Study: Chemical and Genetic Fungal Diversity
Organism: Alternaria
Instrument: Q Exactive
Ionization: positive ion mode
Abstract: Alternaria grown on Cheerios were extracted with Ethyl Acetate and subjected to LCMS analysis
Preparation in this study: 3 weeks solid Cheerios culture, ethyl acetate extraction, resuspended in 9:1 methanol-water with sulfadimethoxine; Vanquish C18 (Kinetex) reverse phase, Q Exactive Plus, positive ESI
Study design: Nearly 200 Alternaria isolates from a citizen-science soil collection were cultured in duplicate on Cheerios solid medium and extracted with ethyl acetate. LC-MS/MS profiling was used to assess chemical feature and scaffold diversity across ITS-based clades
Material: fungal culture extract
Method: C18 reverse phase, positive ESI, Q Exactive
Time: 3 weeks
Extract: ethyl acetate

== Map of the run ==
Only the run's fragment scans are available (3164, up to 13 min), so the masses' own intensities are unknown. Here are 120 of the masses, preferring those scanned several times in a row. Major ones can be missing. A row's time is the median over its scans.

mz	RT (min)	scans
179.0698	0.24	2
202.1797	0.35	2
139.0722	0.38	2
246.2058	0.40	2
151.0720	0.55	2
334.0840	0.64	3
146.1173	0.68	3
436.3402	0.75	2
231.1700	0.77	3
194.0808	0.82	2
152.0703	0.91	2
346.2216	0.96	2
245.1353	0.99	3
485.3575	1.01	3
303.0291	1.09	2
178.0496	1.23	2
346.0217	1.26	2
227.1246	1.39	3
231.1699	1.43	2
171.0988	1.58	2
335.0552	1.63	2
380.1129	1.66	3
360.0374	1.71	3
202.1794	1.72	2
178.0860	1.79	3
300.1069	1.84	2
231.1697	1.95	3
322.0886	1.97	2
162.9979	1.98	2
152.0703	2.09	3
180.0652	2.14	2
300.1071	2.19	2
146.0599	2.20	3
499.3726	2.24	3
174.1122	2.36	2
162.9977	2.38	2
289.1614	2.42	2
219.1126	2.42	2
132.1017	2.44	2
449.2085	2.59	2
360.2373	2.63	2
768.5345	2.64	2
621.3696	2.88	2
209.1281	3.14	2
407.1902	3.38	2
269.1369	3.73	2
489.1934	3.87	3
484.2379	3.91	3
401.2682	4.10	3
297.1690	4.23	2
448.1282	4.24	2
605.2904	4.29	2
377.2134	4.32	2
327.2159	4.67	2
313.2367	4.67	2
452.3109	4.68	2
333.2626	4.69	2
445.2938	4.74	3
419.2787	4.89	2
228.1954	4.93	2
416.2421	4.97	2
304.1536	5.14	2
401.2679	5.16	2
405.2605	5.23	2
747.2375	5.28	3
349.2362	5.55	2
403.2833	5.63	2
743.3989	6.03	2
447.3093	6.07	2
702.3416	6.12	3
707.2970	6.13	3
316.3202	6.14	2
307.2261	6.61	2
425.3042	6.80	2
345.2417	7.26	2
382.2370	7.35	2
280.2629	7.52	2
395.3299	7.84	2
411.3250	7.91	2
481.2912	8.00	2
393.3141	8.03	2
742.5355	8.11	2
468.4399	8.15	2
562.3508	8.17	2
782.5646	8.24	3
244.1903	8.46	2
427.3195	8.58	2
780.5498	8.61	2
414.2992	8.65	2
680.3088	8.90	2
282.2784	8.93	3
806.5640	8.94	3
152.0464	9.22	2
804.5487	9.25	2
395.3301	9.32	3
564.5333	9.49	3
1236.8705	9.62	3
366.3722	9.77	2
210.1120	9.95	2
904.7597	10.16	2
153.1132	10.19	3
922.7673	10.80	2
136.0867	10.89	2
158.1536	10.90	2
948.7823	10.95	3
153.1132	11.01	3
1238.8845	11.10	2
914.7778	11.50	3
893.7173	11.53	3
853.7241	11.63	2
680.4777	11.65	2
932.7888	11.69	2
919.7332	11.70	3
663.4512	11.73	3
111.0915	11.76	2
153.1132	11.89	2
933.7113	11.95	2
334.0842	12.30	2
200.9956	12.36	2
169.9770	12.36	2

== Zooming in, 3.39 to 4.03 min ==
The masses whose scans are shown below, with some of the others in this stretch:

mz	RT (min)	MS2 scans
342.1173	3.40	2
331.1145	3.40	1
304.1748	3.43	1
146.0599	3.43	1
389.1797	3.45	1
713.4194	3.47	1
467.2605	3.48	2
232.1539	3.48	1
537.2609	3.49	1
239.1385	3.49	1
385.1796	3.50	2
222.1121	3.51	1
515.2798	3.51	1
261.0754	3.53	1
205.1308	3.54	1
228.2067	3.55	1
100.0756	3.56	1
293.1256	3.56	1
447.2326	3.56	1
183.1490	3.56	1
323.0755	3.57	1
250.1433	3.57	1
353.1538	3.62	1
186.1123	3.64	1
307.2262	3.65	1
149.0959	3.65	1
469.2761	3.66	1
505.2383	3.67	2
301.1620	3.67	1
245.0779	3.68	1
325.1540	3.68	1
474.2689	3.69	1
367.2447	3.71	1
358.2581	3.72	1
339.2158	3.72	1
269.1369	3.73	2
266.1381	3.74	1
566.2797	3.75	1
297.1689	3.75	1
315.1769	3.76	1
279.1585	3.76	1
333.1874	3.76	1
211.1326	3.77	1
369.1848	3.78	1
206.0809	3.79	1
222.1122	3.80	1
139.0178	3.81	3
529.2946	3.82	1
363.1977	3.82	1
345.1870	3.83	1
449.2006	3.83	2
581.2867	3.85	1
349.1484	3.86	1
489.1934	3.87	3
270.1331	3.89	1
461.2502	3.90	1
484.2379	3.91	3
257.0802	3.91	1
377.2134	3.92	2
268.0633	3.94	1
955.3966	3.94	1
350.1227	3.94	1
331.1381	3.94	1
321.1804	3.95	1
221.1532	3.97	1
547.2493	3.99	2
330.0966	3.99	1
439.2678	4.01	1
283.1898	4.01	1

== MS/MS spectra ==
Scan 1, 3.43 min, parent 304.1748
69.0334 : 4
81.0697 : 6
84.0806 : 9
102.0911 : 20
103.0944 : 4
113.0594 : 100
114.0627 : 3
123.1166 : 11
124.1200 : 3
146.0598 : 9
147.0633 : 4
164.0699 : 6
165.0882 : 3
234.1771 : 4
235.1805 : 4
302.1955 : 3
The ion is C14H26NO6+. Confidence 0.95. Likely class: Carboxylic acids and derivatives.
Peak formulas, by exact mass: 81.0697 C6H9+; 84.0806 C5H10N+; 102.0911 C5H12NO+; 113.0594 C6H9O2+; 123.1166 C9H15+; 146.0598 C9H8NO+; 164.0699 C9H10NO2+

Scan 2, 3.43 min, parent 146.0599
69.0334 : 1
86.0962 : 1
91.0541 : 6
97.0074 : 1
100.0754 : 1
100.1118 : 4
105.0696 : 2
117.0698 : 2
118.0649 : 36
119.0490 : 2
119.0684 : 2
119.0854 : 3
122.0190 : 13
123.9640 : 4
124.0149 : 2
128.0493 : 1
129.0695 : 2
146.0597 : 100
The ion is C9H8NO+. May be an in-source fragment. Confidence 1.00.
Peak formulas, by exact mass: 91.0541 C7H7+ (loss of C2HNO); 118.0649 C8H8N+ (loss of CO); 119.0490 C8H7O+ (loss of HCN); 146.0597 precursor

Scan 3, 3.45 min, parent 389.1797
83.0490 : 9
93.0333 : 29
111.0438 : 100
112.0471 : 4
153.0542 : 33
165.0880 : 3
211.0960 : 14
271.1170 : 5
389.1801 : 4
Likely formula C18H28O9 ([M+H]+, ion C18H29O9+). Confidence 0.87.
Peak formulas, by exact mass: 83.0490 C5H7O+; 93.0333 C6H5O+; 111.0438 C6H7O2+; 153.0542 C8H9O3+; 211.0960 C11H15O4+; 271.1170 C13H19O6+; 389.1801 precursor

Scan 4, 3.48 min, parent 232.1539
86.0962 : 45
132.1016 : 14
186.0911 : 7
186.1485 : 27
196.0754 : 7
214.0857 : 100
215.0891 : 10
The ion is C11H22NO4+. Much of the strong signal is not assigned to this ion.

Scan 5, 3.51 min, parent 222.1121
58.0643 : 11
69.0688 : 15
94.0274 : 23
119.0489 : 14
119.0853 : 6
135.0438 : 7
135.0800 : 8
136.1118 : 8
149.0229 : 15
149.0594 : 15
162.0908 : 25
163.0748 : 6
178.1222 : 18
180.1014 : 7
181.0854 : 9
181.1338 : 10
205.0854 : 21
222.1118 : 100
The ion is C12H16NO3+. Confidence 0.99.
Peak formulas, by exact mass: 58.0643 C3H8N+; 69.0688 C5H9+; 119.0489 C8H7O+; 119.0853 C9H11+; 135.0438 C8H7O2+ (loss of C4H9NO); 135.0800 C9H11O+ (loss of C3H5NO2); 136.1118 C9H14N+ (loss of C3H2O3); 149.0229 C8H5O3+ (loss of C4H11N); 149.0594 C9H9O2+ (loss of C3H7NO); 162.0908 C10H12NO+ (loss of C2H4O2); 163.0748 C10H11O2+ (loss of C2H5NO); 178.1222 C11H16NO+ (loss of CO2); 180.1014 C10H14NO2+ (loss of C2H2O); 181.0854 C10H13O3+ (loss of C2H3N); 205.0854 C12H13O3+ (loss of NH3); 222.1118 precursor

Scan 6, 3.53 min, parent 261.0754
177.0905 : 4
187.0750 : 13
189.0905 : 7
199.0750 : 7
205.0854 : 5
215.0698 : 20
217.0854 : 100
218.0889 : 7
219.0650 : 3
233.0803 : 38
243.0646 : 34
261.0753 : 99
The ion is C14H13O5+. Confidence 1.00.
Peak formulas, by exact mass: 187.0750 C12H11O2+ (loss of C2H2O3); 189.0905 C12H13O2+ (loss of C2O3); 199.0750 C13H11O2+ (loss of CH2O3); 205.0854 C12H13O3+ (loss of C2O2); 215.0698 C13H11O3+ (loss of CH2O2); 217.0854 C13H13O3+ (loss of CO2); 233.0803 C13H13O4+ (loss of CO); 243.0646 C14H11O4+ (loss of H2O); 261.0753 precursor

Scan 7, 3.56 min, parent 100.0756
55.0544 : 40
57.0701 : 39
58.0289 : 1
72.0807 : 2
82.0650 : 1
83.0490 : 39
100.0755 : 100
The ion is C5H10NO+. Confidence 1.00.
Peak formulas, by exact mass: 55.0544 C4H7+ (loss of CH3NO); 57.0701 C4H9+ (loss of HNCO); 72.0807 C4H10N+ (loss of CO); 83.0490 C5H7O+ (loss of NH3); 100.0755 precursor

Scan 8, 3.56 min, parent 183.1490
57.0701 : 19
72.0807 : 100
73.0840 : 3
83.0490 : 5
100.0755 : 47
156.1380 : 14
The ion is C10H19N2O+. Confidence 1.00.
Peak formulas, by exact mass: 57.0701 C4H9+; 72.0807 C4H10N+; 83.0490 C5H7O+; 100.0755 C5H10NO+ (loss of C5H9N); 156.1380 C9H18NO+ (loss of HCN)

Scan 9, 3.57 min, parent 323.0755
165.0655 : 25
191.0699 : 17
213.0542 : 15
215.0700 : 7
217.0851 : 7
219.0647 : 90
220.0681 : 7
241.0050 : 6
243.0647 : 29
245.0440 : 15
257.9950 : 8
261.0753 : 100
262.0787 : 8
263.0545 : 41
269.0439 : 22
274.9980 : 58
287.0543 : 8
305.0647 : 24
Likely formula C15H14O8 ([M+H]+, ion C15H15O8+). Confidence 0.97.
Peak formulas, by exact mass: 191.0699 C11H11O3+; 213.0542 C13H9O3+; 215.0700 C13H11O3+; 217.0851 C13H13O3+; 219.0647 C12H11O4+; 243.0647 C14H11O4+ (loss of CH4O4); 245.0440 C13H9O5+ (loss of C2H6O3); 261.0753 C14H13O5+ (loss of CH2O3); 263.0545 C13H11O6+ (loss of C2H4O2); 269.0439 C15H9O5+ (loss of 3 H2O); 287.0543 C15H11O6+ (loss of 2 H2O); 305.0647 C15H13O7+ (loss of H2O)
Ranked candidates for C15H14O8 [M+H]+: 0.32 COc1cc(O)c(C(=O)O)c(C2=CC(=O)OC2(C)CC(=O)O)c1; 0.08 COc1cc(O)c2c(c1)C1(CC(=O)O)OC(=O)CC1(C)OC2=O; 0.06 COc1cc(O)c2c(c1)C(=CC(=O)O)C(C)(CC(=O)O)OC2=O; 0.54 not listed

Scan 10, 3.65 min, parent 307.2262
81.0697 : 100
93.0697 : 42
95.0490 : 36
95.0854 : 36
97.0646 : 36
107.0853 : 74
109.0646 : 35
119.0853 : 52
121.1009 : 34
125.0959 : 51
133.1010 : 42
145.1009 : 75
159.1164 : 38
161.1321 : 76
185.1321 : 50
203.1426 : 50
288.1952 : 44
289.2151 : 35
The ion is C19H31O3+. Confidence 1.00.
Peak formulas, by exact mass: 81.0697 C6H9+; 93.0697 C7H9+; 95.0490 C6H7O+; 95.0854 C7H11+; 97.0646 C6H9O+; 107.0853 C8H11+; 109.0646 C7H9O+; 119.0853 C9H11+; 125.0959 C8H13O+; 133.1010 C10H13+; 145.1009 C11H13+; 159.1164 C12H15+; 161.1321 C12H17+; 203.1426 C14H19O+; 289.2151 C19H29O2+ (loss of H2O)

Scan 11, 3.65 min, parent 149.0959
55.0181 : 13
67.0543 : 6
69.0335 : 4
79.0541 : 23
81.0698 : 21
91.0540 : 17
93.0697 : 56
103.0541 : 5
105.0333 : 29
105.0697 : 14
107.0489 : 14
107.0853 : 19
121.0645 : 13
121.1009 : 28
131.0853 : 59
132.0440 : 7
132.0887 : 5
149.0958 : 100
The ion is C10H13O+. Confidence 1.00.
Peak formulas, by exact mass: 55.0181 C3H3O+ (loss of C7H10); 67.0543 C5H7+ (loss of C5H6O); 69.0335 C4H5O+ (loss of C6H8); 79.0541 C6H7+ (loss of C4H6O); 81.0698 C6H9+ (loss of C4H4O); 91.0540 C7H7+ (loss of C3H6O); 93.0697 C7H9+ (loss of C3H4O); 103.0541 C8H7+ (loss of C2H6O); 105.0333 C7H5O+ (loss of C3H8); 105.0697 C8H9+ (loss of C2H4O); 107.0489 C7H7O+ (loss of C3H6); 107.0853 C8H11+ (loss of C2H2O); 121.0645 C8H9O+ (loss of C2H4); 131.0853 C10H11+ (loss of H2O); 149.0958 precursor

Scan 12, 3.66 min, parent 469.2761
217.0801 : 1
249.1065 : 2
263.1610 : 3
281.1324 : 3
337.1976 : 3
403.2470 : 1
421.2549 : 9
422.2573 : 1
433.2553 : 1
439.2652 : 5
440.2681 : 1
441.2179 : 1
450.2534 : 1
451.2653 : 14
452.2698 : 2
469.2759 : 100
Tentative composition C23H42NaO8+. Confidence 0.61.
Peak formulas, by exact mass: 263.1610 C14H24NaO3+; 337.1976 C17H30NaO5+; 421.2549 C22H38NaO6+ (loss of CH4O2); 439.2652 C22H40NaO7+ (loss of CH2O); 451.2653 C23H40NaO7+ (loss of H2O); 469.2759 precursor

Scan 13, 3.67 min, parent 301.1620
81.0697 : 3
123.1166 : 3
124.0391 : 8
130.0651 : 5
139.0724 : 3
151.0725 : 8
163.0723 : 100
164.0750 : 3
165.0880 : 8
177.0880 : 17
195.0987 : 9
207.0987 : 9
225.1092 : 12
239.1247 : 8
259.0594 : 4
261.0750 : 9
Likely formula C11H20N6O4 ([M+H]+, ion C11H21N6O4+). Confidence 0.91.
Peak formulas, by exact mass: 124.0391 C6H6NO2+; 163.0723 C6H7N6+; 165.0880 C6H9N6+; 195.0987 C7H11N6O+; 207.0987 C8H11N6O+; 225.1092 C8H13N6O2+ (loss of C3H8O2); 239.1247 C9H15N6O2+ (loss of C2H6O2)
Ranked candidates: 0.18 COCNc1nc(N(CO)COC)nc(N(CO)COC)n1 as [M+H-H2O]+; 0.07 COCNc1nc(NC(C)=O)nc(N(COC)COC)n1 as [M+H]+; 0.06 COCN(CO)c1nc(NCO)nc(N(COC)COC)n1 as [M+H-H2O]+; 0.04 COCNc1nc(N(C)COC)nc(N(C=O)COC)n1 as [M+H]+; 0.65 not listed

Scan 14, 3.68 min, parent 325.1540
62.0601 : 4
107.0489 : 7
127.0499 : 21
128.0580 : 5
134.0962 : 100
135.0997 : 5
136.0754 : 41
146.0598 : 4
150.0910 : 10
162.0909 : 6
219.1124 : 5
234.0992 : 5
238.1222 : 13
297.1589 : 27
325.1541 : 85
Likely formula C19H20N2O3 ([M+H]+, ion C19H21N2O3+). Confidence 1.00.
Peak formulas, by exact mass: 62.0601 C2H8NO+; 107.0489 C7H7O+; 127.0499 C5H7N2O2+; 134.0962 C9H12N+; 136.0754 C8H10NO+; 150.0910 C9H12NO+; 162.0909 C10H12NO+; 219.1124 C12H15N2O2+; 238.1222 C16H16NO+ (loss of C3H5NO2); 297.1589 C18H21N2O2+ (loss of CO); 325.1541 precursor
Ranked candidates for C19H20N2O3 [M+H]+: 0.07 Cyclo(Phenylalanyl-N-methyltyrosyl), CN1C(=O)C(Cc2ccccc2)NC(=O)C1Cc1ccc(O)cc1; 0.03 CN1C(=O)C(Cc2ccc(O)cc2)NC(=O)C1Cc1ccccc1 (in silico); 0.90 not listed

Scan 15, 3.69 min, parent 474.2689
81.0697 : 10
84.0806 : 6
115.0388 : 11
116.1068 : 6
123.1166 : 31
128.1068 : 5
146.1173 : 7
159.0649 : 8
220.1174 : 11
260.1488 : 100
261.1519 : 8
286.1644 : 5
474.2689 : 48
Likely formula C23H39NO9 ([M+H]+, ion C23H40NO9+). Confidence 0.94.
Peak formulas, by exact mass: 81.0697 C6H9+; 84.0806 C5H10N+; 115.0388 C5H7O3+; 116.1068 C6H14NO+; 123.1166 C9H15+; 128.1068 C7H14NO+; 146.1173 C7H16NO2+; 159.0649 C7H11O4+; 220.1174 C9H18NO5+; 260.1488 C12H22NO5+; 286.1644 C14H24NO5+; 474.2689 precursor
Ranked candidates for C23H39NO9 [M+H]+: 0.22 COC(=O)CCC(=O)OCCOCCN1C(C)(C)CC(OC(=O)CCC(=O)OC)CC1(C)C (in silico); 0.78 not listed

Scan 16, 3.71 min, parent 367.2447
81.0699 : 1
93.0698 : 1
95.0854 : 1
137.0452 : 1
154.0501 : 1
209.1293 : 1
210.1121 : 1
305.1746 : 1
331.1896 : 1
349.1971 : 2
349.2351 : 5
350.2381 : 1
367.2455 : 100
Likely formula C19H36O5 ([M+Na]+, ion C19H36NaO5+). Confidence 0.76.
Peak formulas, by exact mass: 81.0699 C6H9+; 93.0698 C7H9+; 95.0854 C7H11+; 349.2351 C19H34NaO4+ (loss of H2O); 367.2455 precursor
Ranked candidates for C19H36O5 [M+Na]+: 0.39 bempedoic acid, CC(C)(CCCCCC(O)CCCCCC(C)(C)C(=O)O)C(=O)O; 0.61 not listed

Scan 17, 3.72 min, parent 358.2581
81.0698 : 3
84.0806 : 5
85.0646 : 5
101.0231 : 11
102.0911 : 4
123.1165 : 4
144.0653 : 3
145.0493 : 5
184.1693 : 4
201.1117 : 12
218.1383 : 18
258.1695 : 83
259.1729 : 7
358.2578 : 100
Likely formula C19H35NO5 ([M+H]+, ion C19H36NO5+). Confidence 0.99.
Peak formulas, by exact mass: 84.0806 C5H10N+; 85.0646 C5H9O+; 101.0231 C4H5O3+; 102.0911 C5H12NO+; 123.1165 C9H15+; 145.0493 C6H9O4+; 184.1693 C11H22NO+; 201.1117 C10H17O4+; 218.1383 C10H20NO4+; 258.1695 C13H24NO4+; 358.2578 precursor
Ranked candidates for C19H35NO5 [M+H]+: 0.20 CCCCOC(=O)CCC(=O)OCCN1C(C)(C)CC(O)CC1(C)C (in silico); 0.03 CC(C)COC(=O)CCC(=O)OCCN1C(C)(C)CC(O)CC1(C)C (in silico); 0.77 not listed

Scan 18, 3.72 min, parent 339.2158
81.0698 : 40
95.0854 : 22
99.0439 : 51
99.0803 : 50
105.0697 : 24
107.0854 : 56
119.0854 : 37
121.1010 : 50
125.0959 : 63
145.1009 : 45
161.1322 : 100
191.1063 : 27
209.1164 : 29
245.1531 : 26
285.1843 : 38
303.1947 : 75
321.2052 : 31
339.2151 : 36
The ion is C19H31O5+. Confidence 1.00.
Peak formulas, by exact mass: 81.0698 C6H9+; 95.0854 C7H11+; 99.0439 C5H7O2+; 99.0803 C6H11O+; 105.0697 C8H9+; 107.0854 C8H11+; 119.0854 C9H11+; 125.0959 C8H13O+; 145.1009 C11H13+; 161.1322 C12H17+; 191.1063 C12H15O2+; 209.1164 C12H17O3+; 245.1531 C16H21O2+; 285.1843 C19H25O2+ (loss of 3 H2O); 303.1947 C19H27O3+ (loss of 2 H2O); 321.2052 C19H29O4+ (loss of H2O); 339.2151 precursor

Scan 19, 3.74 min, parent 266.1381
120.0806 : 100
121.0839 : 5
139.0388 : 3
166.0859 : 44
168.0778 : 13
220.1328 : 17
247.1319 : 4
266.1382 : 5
The ion is C14H20NO4+. Confidence 1.00. Likely class: Carboxylic acids and derivatives.
Peak formulas, by exact mass: 120.0806 C8H10N+; 166.0859 C9H12NO2+; 168.0778 C9H12O3+•; 220.1328 C13H18NO2+ (loss of CH2O2); 266.1382 precursor

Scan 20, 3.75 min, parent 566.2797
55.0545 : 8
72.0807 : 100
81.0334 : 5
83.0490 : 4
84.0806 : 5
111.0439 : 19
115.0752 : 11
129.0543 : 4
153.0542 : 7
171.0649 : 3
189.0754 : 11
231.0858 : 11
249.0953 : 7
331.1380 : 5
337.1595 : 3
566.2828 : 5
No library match. Formula: undetermined. Fragments with one fitting formula: 153.0542 C8H9O3+, 115.0752 C6H11O2+, 111.0439 C6H7O2+, 72.0807 C4H10N+, 55.0545 C4H7+.

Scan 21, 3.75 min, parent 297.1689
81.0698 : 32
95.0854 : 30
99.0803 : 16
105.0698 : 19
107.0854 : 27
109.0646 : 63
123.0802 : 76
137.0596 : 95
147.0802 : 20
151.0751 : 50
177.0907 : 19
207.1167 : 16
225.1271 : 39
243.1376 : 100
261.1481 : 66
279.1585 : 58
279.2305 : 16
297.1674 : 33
The ion is C16H25O5+. Confidence 1.00.
Peak formulas, by exact mass: 81.0698 C6H9+; 95.0854 C7H11+; 99.0803 C6H11O+; 105.0698 C8H9+; 107.0854 C8H11+; 109.0646 C7H9O+; 123.0802 C8H11O+; 137.0596 C8H9O2+; 147.0802 C10H11O+; 151.0751 C9H11O2+; 177.0907 C11H13O2+; 207.1167 C16H15+; 225.1271 C16H17O+; 243.1376 C16H19O2+ (loss of 3 H2O); 261.1481 C16H21O3+ (loss of 2 H2O); 279.1585 C16H23O4+ (loss of H2O); 297.1674 precursor

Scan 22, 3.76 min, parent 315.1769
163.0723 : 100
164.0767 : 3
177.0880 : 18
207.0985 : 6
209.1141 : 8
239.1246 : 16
The ion is C12H23N6O4+. This ion alone may not settle the call. Confidence 0.96.
Peak formulas, by exact mass: 163.0723 C6H7N6+; 209.1141 C8H13N6O+; 239.1246 C9H15N6O2+ (loss of C3H8O2)

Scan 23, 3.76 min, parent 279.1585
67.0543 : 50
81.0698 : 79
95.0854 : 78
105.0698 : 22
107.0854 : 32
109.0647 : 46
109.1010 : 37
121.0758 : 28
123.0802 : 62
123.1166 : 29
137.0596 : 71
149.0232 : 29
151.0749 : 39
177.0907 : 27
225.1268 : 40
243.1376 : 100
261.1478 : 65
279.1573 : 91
The ion is best explained as C16H23O4+.
Peak formulas, by exact mass: 67.0543 C5H7+; 81.0698 C6H9+; 95.0854 C7H11+; 105.0698 C8H9+; 107.0854 C8H11+; 109.0647 C7H9O+; 109.1010 C8H13+; 123.0802 C8H11O+; 123.1166 C9H15+; 137.0596 C8H9O2+; 149.0232 C8H5O3+; 151.0749 C9H11O2+; 177.0907 C11H13O2+; 225.1268 C16H17O+ (loss of 3 H2O); 243.1376 C16H19O2+ (loss of 2 H2O); 261.1478 C16H21O3+ (loss of H2O); 279.1573 precursor

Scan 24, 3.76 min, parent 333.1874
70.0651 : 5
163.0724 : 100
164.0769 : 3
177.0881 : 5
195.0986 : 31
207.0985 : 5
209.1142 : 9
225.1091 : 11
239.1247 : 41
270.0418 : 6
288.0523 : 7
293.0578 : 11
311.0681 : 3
Likely formula C12H24N6O5 ([M+H]+, ion C12H25N6O5+). Confidence 0.94.
Peak formulas, by exact mass: 70.0651 C4H8N+; 163.0724 C6H7N6+; 177.0881 C7H9N6+; 239.1247 C9H15N6O2+
Ranked candidates for C12H24N6O5 [M+H]+: 0.47 COCN(COC)c1nc(NCO)nc(N(COC)COC)n1; 0.30 COCNc1nc(N(CO)COC)nc(N(COC)COC)n1; 0.23 not listed

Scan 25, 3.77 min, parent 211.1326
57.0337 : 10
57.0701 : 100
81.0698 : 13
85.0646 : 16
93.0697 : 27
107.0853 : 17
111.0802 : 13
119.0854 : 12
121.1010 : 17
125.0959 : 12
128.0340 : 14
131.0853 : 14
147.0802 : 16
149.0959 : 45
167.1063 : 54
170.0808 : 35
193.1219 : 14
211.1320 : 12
The ion is C12H19O3+. Confidence 1.00.
Peak formulas, by exact mass: 57.0337 C3H5O+; 57.0701 C4H9+; 81.0698 C6H9+; 85.0646 C5H9O+; 93.0697 C7H9+; 107.0853 C8H11+; 111.0802 C7H11O+; 119.0854 C9H11+ (loss of C3H8O3); 125.0959 C8H13O+ (loss of C4H6O2); 131.0853 C10H11+; 147.0802 C10H11O+; 149.0959 C10H13O+ (loss of C2H6O2); 167.1063 C10H15O2+ (loss of C2H4O); 193.1219 C12H17O2+ (loss of H2O); 211.1320 precursor

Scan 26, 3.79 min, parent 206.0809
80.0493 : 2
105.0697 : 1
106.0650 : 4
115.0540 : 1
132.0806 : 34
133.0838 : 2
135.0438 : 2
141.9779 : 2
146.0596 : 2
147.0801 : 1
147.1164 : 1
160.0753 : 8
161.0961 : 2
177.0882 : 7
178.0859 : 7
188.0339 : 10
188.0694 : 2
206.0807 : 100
The ion is C11H12NO3+. Confidence 0.99.
Peak formulas, by exact mass: 80.0493 C5H6N+; 105.0697 C8H9+; 106.0650 C7H8N+; 115.0540 C9H7+ (loss of C2H5NO3); 132.0806 C9H10N+ (loss of C2H2O3); 135.0438 C8H7O2+ (loss of C3H5NO); 146.0596 C9H8NO+ (loss of C2H4O2); 147.0801 C10H11O+ (loss of CHNO2); 160.0753 C10H10NO+ (loss of CH2O2); 178.0859 C10H12NO2+ (loss of CO); 188.0694 C11H10NO2+ (loss of H2O); 206.0807 precursor

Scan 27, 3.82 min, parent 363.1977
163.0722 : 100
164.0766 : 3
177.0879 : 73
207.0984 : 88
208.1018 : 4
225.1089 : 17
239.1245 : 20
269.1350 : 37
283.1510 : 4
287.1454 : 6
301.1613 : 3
Likely formula C13H26N6O6 ([M+H]+, ion C13H27N6O6+). Confidence 0.94. Likely class: Organonitrogen compounds.
Peak formulas, by exact mass: 163.0722 C6H7N6+; 177.0879 C7H9N6+; 269.1350 C10H17N6O3+; 283.1510 C11H19N6O3+; 287.1454 C10H19N6O4+ (loss of C3H8O2)
Ranked candidates for C13H26N6O6 [M+H]+: 0.46 COCN(CO)c1nc(N(CO)COC)nc(N(COC)COC)n1; 0.23 COCN(COC)c1nc(N(CO)CO)nc(N(COC)COC)n1; 0.31 not listed

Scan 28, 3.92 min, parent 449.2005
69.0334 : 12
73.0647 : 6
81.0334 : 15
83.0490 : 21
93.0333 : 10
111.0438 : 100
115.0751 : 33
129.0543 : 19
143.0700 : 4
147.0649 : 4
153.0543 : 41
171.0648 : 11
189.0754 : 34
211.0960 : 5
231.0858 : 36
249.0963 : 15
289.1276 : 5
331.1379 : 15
Likely formula C20H32O11 ([M+H]+, ion C20H33O11+). Confidence 0.98.
Peak formulas, by exact mass: 69.0334 C4H5O+; 73.0647 C4H9O+; 81.0334 C5H5O+; 83.0490 C5H7O+; 93.0333 C6H5O+; 111.0438 C6H7O2+; 115.0751 C6H11O2+; 129.0543 C6H9O3+; 143.0700 C7H11O3+; 153.0543 C8H9O3+; 171.0648 C8H11O4+; 189.0754 C8H13O5+; 211.0960 C11H15O4+; 231.0858 C10H15O6+; 249.0963 C10H17O7+; 289.1276 C13H21O7+; 331.1379 C15H23O8+

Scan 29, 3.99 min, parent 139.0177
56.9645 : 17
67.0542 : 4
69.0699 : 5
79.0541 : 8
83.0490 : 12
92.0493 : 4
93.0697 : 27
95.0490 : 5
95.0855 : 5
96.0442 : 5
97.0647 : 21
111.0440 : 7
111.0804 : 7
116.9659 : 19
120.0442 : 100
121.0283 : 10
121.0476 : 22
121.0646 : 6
Likely calcium adduct ion: CaC4H7N2O+. A better scan would help confirm this. Confidence 0.77.

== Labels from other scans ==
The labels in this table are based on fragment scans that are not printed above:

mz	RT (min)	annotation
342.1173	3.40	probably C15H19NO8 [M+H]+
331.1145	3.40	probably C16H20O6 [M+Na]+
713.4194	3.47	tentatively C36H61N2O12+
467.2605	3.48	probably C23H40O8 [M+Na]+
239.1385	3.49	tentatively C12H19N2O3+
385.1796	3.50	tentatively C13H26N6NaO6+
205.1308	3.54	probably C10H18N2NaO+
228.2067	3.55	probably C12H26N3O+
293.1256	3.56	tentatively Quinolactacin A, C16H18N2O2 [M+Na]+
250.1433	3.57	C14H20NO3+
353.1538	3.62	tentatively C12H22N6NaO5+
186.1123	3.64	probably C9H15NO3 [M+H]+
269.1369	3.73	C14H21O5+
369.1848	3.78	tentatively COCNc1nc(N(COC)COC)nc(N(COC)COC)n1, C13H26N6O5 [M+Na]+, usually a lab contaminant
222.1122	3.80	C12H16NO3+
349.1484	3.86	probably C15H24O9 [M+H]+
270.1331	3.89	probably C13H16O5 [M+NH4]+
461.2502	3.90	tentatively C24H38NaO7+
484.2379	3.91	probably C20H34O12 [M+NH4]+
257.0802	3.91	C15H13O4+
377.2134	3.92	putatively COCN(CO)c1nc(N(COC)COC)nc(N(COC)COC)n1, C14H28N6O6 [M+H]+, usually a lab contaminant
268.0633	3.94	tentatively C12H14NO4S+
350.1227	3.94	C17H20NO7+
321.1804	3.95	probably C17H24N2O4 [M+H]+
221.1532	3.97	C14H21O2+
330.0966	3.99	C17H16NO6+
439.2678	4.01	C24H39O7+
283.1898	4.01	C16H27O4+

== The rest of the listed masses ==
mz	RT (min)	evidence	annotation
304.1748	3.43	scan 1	C14H26NO6+
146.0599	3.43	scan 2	C9H8NO+
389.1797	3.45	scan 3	probably C18H28O9 [M+H]+
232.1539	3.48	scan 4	probably C11H22NO4+ (the spectrum may be mixed)
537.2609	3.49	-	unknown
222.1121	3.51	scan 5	C12H16NO3+
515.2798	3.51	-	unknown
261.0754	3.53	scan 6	C14H13O5+
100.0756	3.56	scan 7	C5H10NO+
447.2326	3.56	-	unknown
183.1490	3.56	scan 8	C10H19N2O+
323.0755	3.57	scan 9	probably C15H14O8 [M+H]+
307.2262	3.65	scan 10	C19H31O3+
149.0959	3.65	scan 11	C10H13O+
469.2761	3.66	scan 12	tentatively C23H42NaO8+
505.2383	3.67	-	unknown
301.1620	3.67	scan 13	probably C11H20N6O4 [M+H]+
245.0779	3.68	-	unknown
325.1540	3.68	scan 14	probably C19H20N2O3 [M+H]+
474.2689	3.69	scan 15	probably C23H39NO9 [M+H]+
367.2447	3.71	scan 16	probably C19H36O5 [M+Na]+
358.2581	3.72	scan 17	probably C19H35NO5 [M+H]+
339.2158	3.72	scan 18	C19H31O5+
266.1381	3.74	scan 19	C14H20NO4+
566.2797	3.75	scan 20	unknown
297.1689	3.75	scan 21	C16H25O5+
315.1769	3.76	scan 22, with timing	probably [M+H-H2O]+ of the molecule that gives 333.1874 (C12H24N6O5)
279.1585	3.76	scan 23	C16H23O4+
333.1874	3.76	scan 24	probably C12H24N6O5 [M+H]+
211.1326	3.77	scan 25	C12H19O3+
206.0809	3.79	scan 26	C11H12NO3+
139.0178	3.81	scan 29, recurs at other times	probably a calcium adduct ion (perhaps background, or a peak's tail)
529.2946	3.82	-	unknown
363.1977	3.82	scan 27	probably C13H26N6O6 [M+H]+
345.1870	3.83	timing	probably [M+H-H2O]+ of the molecule that gives 363.1977 (C13H26N6O6)
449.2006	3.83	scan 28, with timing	probably [M+H-H2O]+ of the molecule that gives 484.2379 (C20H34O12)
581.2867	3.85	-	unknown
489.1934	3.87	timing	probably [M+Na]+ of the molecule that gives 484.2379 (C20H34O12)
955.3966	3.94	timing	probably [2M+Na]+ of the molecule that gives 484.2379 (C20H34O12)
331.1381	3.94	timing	probably [M+H-H2O]+ of the molecule that gives 349.1484 (C15H24O9)
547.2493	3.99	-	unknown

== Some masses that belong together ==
- At 3.76 min, 2 masses probably come from one molecule, C12H24N6O5: 333.1874 [M+H]+ and 315.1769 [M+H-H2O]+.
- At 3.82 min, 2 masses probably come from one molecule, C13H26N6O6: 363.1977 [M+H]+ and 345.1870 [M+H-H2O]+.
- At 3.86 min, 2 masses probably come from one molecule, C15H24O9: 349.1484 [M+H]+ and 331.1381 [M+H-H2O]+.
- At 3.91 min, 4 masses probably come from one molecule, C20H34O12: 484.2379 [M+NH4]+, 489.1934 [M+Na]+, 449.2006 [M+H-H2O]+ and 955.3966 [2M+Na]+.